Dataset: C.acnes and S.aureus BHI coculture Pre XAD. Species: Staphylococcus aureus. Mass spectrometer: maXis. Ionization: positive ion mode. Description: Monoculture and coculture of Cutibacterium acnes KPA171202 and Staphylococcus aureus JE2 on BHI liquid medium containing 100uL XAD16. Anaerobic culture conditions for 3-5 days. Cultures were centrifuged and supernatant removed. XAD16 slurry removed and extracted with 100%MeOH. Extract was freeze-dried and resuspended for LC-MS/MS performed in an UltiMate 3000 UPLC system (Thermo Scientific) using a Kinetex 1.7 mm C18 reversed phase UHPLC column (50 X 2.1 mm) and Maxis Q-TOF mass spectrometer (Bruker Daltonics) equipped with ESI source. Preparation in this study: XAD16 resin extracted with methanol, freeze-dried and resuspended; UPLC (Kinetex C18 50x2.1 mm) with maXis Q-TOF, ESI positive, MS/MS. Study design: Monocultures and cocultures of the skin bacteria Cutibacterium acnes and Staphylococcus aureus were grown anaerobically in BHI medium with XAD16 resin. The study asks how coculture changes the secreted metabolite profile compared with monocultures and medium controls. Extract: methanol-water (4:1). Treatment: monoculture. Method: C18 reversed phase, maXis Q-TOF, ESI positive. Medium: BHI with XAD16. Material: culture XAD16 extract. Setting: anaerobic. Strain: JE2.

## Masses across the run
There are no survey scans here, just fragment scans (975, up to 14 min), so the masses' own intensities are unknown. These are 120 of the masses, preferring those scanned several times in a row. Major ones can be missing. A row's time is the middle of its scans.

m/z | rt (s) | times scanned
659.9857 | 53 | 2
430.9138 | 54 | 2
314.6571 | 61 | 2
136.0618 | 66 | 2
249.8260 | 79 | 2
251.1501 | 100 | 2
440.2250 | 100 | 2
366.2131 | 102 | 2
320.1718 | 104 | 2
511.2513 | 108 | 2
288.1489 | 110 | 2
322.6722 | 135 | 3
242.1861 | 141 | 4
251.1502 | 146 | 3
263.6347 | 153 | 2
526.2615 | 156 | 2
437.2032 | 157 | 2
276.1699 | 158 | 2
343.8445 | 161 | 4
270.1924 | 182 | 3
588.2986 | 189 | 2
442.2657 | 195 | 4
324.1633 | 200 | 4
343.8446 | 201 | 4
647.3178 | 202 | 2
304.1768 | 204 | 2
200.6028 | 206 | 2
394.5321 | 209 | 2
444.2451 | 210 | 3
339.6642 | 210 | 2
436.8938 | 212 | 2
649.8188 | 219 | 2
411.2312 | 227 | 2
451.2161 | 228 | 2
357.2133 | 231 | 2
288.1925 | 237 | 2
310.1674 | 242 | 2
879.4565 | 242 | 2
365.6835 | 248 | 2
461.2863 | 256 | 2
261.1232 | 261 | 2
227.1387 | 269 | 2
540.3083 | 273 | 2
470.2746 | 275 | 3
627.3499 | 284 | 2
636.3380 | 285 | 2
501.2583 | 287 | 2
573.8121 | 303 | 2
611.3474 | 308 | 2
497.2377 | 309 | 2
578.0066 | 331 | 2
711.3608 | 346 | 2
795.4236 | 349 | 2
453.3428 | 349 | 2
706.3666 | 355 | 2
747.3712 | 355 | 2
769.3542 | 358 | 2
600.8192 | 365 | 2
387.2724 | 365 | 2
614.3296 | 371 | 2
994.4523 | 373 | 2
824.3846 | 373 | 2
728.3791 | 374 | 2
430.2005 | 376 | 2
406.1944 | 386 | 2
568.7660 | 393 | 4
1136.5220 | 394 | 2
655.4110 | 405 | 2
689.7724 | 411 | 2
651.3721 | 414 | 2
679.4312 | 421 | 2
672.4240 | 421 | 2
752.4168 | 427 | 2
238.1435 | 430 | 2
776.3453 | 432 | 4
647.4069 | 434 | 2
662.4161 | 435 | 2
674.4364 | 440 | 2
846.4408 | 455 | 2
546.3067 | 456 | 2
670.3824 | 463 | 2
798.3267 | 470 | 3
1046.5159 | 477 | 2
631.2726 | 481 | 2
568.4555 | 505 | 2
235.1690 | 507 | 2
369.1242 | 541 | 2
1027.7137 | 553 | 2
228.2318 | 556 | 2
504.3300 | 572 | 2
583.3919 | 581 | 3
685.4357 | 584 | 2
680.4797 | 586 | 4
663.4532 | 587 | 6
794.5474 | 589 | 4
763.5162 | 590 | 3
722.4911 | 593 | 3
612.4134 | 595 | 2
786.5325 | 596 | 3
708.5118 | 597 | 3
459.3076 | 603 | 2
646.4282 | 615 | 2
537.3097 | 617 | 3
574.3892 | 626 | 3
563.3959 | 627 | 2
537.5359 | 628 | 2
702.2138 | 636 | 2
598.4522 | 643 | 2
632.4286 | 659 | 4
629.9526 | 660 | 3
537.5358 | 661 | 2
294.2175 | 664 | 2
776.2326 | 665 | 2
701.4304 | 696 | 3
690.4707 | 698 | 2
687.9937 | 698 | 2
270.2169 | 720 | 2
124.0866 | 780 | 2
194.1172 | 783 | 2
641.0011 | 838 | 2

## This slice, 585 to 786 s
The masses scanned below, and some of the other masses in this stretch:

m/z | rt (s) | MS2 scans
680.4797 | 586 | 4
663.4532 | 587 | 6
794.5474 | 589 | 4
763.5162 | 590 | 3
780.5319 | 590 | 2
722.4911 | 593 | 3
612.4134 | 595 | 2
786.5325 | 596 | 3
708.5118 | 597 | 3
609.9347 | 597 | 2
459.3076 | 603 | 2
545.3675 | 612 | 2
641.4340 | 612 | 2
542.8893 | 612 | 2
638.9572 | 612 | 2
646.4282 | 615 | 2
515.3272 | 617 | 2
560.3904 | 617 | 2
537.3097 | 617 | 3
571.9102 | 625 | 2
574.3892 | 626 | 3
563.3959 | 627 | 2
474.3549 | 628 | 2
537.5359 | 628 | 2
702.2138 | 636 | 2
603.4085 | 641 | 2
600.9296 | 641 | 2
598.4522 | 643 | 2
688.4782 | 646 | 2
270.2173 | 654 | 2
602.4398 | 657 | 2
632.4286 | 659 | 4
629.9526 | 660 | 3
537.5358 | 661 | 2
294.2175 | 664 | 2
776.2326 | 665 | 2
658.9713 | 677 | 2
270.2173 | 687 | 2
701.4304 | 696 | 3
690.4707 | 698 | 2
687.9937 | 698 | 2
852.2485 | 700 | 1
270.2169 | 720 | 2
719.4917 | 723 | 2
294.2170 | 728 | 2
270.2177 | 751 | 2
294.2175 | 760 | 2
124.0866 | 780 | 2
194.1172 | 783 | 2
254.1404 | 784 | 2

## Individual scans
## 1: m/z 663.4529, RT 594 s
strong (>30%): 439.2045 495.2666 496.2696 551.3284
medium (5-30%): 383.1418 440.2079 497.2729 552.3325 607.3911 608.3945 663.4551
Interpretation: Level 2: Tris(2,4-di-tert-butylphenyl)phosphate | C42H63O4P | [M+H]+ | CC(C)(C)c1ccc(OP(=O)(Oc2ccc(C(C)(C)C)cc2C(C)(C)C)Oc2ccc(C(C)(C)C)cc2C(C)(C)C)c(C(C)(C)C)c1. Compound class: Organic acids and derivatives / Organic phosphoric acids and derivatives.
Annotated peaks:
495.2666: C30H40O4P+
551.3284: C34H48O4P+
607.3911: C38H56O4P+
663.4551: C42H64O4P+ precursor

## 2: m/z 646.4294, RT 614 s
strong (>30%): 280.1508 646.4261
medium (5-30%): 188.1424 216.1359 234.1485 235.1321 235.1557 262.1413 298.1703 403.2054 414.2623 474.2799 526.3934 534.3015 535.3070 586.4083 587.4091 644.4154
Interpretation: Likely formula C35H61NO8 ([M+Na]+, ion C35H61NNaO8+). This scan alone may not settle the call.
Annotated peaks:
188.1424: C13H18N+
216.1359: C12H19NNaO+
234.1485: C14H20NO2+
235.1321: C14H19O3+
235.1557: C14H21NO2+•
262.1413: C13H21NNaO3+
280.1508: C13H23NNaO4+
298.1703: C23H22+•
534.3015: C27H45NNaO8+
646.4261: C35H61NNaO8+ precursor

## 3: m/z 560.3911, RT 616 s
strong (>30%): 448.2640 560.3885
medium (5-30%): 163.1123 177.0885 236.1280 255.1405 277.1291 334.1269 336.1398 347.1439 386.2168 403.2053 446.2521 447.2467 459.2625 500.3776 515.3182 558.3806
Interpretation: Best ion formula, uncertain: C31H55NNaO6+. This scan alone may not settle the call.

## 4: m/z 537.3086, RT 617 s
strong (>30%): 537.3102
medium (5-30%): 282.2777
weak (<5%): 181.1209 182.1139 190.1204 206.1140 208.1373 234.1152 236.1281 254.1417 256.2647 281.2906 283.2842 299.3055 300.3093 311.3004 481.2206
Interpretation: Best ion formula, uncertain: C31H47NaO4P+. Another ion of the same compound would help confirm this.

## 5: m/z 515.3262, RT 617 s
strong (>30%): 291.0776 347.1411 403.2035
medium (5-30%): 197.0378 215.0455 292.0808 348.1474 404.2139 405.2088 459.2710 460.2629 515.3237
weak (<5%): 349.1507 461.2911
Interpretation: Likely formula C31H47O4P ([M+H]+, ion C31H48O4P+).
Possible structures for C31H47O4P [M+H]+ (probability):
CC(=O)CP(=O)(Oc1ccc(C(C)(C)C)cc1C(C)(C)C)Oc1ccc(C(C)(C)C)cc1C(C)(C)C (in silico): 6%
CC(C)(C)c1cc2c(c(C(C)(C)C)c1)OP(=O)(O)Oc1c(cc(C(C)(C)C)cc1C(C)(C)C)CCC2: 6%
none of these: 88%
Annotated peaks:
291.0776: C15H16O4P+
347.1411: C19H24O4P+
403.2035: C23H32O4P+
515.3237: C31H48O4P+ precursor

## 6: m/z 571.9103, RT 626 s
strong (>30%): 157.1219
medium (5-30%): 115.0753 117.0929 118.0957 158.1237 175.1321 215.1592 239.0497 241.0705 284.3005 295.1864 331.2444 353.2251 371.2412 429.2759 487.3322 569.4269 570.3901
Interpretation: Small ions: 157.1219 C9H17O2+, 115.0753 C6H11O2+.

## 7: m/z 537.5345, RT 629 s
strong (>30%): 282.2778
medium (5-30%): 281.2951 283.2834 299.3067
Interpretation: [M+H]+ of C34H68N2O2; a weak lead is N-[2-(hexadecanoylamino)ethyl]hexadecanamide, CCCCCCCCCCCCCCCC(=O)NCCNC(=O)CCCCCCCCCCCCCCC or something close to it. Class: Fatty Acyls.
Annotated peaks:
281.2951: C18H37N2+
282.2778: C18H36NO+

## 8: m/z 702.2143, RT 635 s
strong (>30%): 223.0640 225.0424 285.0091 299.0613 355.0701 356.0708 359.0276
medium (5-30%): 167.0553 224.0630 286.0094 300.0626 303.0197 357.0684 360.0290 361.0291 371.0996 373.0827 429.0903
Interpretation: Likely siloxane background ion.

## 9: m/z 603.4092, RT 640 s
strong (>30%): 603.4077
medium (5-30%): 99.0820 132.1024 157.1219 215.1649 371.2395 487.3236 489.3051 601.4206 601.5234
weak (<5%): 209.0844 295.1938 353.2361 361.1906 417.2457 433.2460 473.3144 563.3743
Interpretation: Best ion formula, uncertain: C30H60NaO10+. This scan alone may not settle the call.

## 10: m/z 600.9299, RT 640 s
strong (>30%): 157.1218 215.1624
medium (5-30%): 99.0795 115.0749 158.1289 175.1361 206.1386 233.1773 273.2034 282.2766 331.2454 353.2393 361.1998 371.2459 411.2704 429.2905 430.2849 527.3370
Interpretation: Small ions: 158.1289 C7H16N3O+, 157.1218 C9H17O2+, 115.0749 C6H11O2+.

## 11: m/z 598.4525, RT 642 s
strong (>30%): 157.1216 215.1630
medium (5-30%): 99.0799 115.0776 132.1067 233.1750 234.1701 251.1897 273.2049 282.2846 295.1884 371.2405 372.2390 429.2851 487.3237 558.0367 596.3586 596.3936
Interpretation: Best ion formula, uncertain: C30H64NO10+.
Annotated peaks:
99.0799: C6H11O+
157.1216: C9H17O2+
215.1630: C12H23O3+
233.1750: C12H25O4+
234.1701: C11H24NO4+
273.2049: C15H29O4+

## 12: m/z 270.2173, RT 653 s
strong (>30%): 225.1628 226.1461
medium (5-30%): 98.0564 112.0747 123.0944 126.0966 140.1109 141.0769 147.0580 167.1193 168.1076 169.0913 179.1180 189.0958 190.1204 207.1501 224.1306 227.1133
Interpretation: Best ion formula, uncertain: C14H28N3O2+. This scan alone may not settle the call. Much of the strong signal is not assigned to this ion.

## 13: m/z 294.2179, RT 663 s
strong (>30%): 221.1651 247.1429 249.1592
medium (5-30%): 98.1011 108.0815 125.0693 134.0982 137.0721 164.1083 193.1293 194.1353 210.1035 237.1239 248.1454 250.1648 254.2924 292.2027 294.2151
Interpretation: Best ion formula, uncertain: C16H28N3O2+. This scan alone may not settle the call.
Annotated peaks:
108.0815: C7H10N+
221.1651: C13H21N2O+
249.1592: C14H21N2O2+
294.2151: C16H28N3O2+ precursor

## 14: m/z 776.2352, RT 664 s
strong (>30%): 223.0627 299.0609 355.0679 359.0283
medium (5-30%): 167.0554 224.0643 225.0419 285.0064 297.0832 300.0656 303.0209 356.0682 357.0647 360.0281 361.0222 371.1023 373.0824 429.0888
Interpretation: Likely siloxane background ion.

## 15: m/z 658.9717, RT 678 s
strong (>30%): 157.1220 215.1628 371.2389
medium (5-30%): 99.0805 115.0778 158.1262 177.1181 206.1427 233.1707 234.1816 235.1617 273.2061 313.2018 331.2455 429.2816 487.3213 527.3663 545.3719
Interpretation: Small ions: 157.1220 C9H17O2+, 99.0805 C6H11O+.

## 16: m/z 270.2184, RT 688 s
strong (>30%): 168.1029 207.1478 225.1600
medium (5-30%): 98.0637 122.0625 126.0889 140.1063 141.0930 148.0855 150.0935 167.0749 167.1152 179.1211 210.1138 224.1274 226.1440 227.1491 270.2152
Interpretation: Neutral losses: C2H7N to 225.1600. Small ions: 140.1063 C8H14NO+.

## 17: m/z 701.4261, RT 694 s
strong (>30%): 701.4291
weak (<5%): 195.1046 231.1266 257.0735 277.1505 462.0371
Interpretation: Best ion formula, uncertain: C40H61O10+. This scan alone may not settle the call.

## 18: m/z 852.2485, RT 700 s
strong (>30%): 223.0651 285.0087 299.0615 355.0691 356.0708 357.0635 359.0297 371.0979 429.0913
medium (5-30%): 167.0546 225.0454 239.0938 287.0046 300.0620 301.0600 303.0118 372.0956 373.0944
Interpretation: Likely siloxane background ion.

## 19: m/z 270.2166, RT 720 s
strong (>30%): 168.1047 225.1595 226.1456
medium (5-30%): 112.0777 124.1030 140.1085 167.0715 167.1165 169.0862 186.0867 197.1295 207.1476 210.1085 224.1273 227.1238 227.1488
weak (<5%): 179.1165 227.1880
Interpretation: Best ion formula, uncertain: C14H28N3O2+. This scan alone may not settle the call.

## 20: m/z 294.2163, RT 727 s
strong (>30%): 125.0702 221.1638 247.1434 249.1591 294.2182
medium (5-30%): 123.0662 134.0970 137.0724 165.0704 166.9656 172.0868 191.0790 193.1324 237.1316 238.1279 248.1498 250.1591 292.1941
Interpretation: Neutral losses: C2H7N to 249.1591.

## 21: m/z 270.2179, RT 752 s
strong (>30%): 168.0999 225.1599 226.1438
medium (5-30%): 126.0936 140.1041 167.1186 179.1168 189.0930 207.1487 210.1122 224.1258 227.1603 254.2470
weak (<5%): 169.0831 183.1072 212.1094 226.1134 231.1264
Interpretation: Likely formula C14H27N3O2 ([M+H]+, ion C14H28N3O2+). This scan alone may not settle the call.
Annotated peaks:
167.1186: C9H15N2O+
207.1487: C12H19N2O+
225.1599: C12H21N2O2+

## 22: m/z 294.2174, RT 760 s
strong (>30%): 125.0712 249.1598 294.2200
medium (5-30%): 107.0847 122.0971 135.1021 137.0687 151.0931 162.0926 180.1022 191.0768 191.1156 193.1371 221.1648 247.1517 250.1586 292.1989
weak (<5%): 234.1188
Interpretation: Neutral losses: C2H7N to 249.1598. Small ions: 125.0712 C6H9N2O+. Ranked ion formulas (unconfirmed): C16H28N3O2+ 0.22.

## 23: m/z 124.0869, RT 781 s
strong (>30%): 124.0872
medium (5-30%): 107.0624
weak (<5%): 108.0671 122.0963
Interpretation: Best ion formula, uncertain: C6H10N3+.

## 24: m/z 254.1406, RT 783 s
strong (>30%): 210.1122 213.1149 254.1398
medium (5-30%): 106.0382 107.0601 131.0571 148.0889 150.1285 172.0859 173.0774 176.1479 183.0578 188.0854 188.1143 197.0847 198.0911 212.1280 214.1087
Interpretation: Composition C14H16N5+; not identified further. This scan alone may not settle the call.

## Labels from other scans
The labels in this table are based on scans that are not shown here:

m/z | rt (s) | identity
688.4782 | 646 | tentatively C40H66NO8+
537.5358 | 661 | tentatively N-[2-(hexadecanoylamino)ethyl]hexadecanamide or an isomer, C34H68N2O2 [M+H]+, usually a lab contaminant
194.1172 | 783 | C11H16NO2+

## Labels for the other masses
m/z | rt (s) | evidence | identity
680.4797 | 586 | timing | probably [M+NH4]+ of the molecule that gives 663.4532 (putatively Tris(2,4-di-tert-butylphenyl)phosphate), usually a lab contaminant
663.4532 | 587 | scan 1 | putatively Tris(2,4-di-tert-butylphenyl)phosphate, C42H63O4P [M+H]+, usually a lab contaminant
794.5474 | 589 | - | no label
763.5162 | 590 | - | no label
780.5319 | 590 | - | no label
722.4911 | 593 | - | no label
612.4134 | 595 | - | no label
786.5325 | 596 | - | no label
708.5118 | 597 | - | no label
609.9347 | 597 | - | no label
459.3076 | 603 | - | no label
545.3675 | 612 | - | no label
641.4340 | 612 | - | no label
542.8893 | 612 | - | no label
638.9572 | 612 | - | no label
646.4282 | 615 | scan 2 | probably C35H61NO8 [M+Na]+
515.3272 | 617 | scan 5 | probably C31H47O4P [M+H]+
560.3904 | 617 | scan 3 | tentatively C31H55NNaO6+
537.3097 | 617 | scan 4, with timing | probably [M+Na]+ of the molecule that gives 515.3272 (C31H47O4P)
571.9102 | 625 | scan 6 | no label
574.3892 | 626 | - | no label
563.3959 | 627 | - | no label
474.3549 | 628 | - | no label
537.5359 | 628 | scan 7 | tentatively N-[2-(hexadecanoylamino)ethyl]hexadecanamide or an isomer, C34H68N2O2 [M+H]+, usually a lab contaminant
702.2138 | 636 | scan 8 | probably a siloxane background ion
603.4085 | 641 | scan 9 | tentatively C30H60NaO10+
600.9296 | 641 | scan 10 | no label
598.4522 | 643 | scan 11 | tentatively C30H64NO10+
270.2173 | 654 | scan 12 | tentatively C14H28N3O2+ (the spectrum may be mixed)
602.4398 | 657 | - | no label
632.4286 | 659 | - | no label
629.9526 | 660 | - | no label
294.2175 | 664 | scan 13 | tentatively C16H28N3O2+
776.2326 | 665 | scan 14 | probably a siloxane background ion
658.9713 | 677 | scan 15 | no label
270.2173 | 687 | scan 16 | no label
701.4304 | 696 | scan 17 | tentatively C40H61O10+
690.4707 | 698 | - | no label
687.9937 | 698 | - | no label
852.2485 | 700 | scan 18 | probably a siloxane background ion
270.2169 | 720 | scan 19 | tentatively C14H28N3O2+
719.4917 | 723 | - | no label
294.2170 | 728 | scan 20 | no label
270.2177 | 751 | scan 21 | probably C14H27N3O2 [M+H]+
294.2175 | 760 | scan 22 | no label
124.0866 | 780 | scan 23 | tentatively C6H10N3+
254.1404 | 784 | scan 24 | probably C14H16N5+

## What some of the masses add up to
- At 587 s, 2 masses probably come from one molecule, putatively Tris(2,4-di-tert-butylphenyl)phosphate (C42H63O4P), usually a lab contaminant: 663.4532 [M+H]+ and 680.4797 [M+NH4]+.
- At 617 s, 2 masses probably come from one molecule, C31H47O4P: 515.3272 [M+H]+ and 537.3097 [M+Na]+.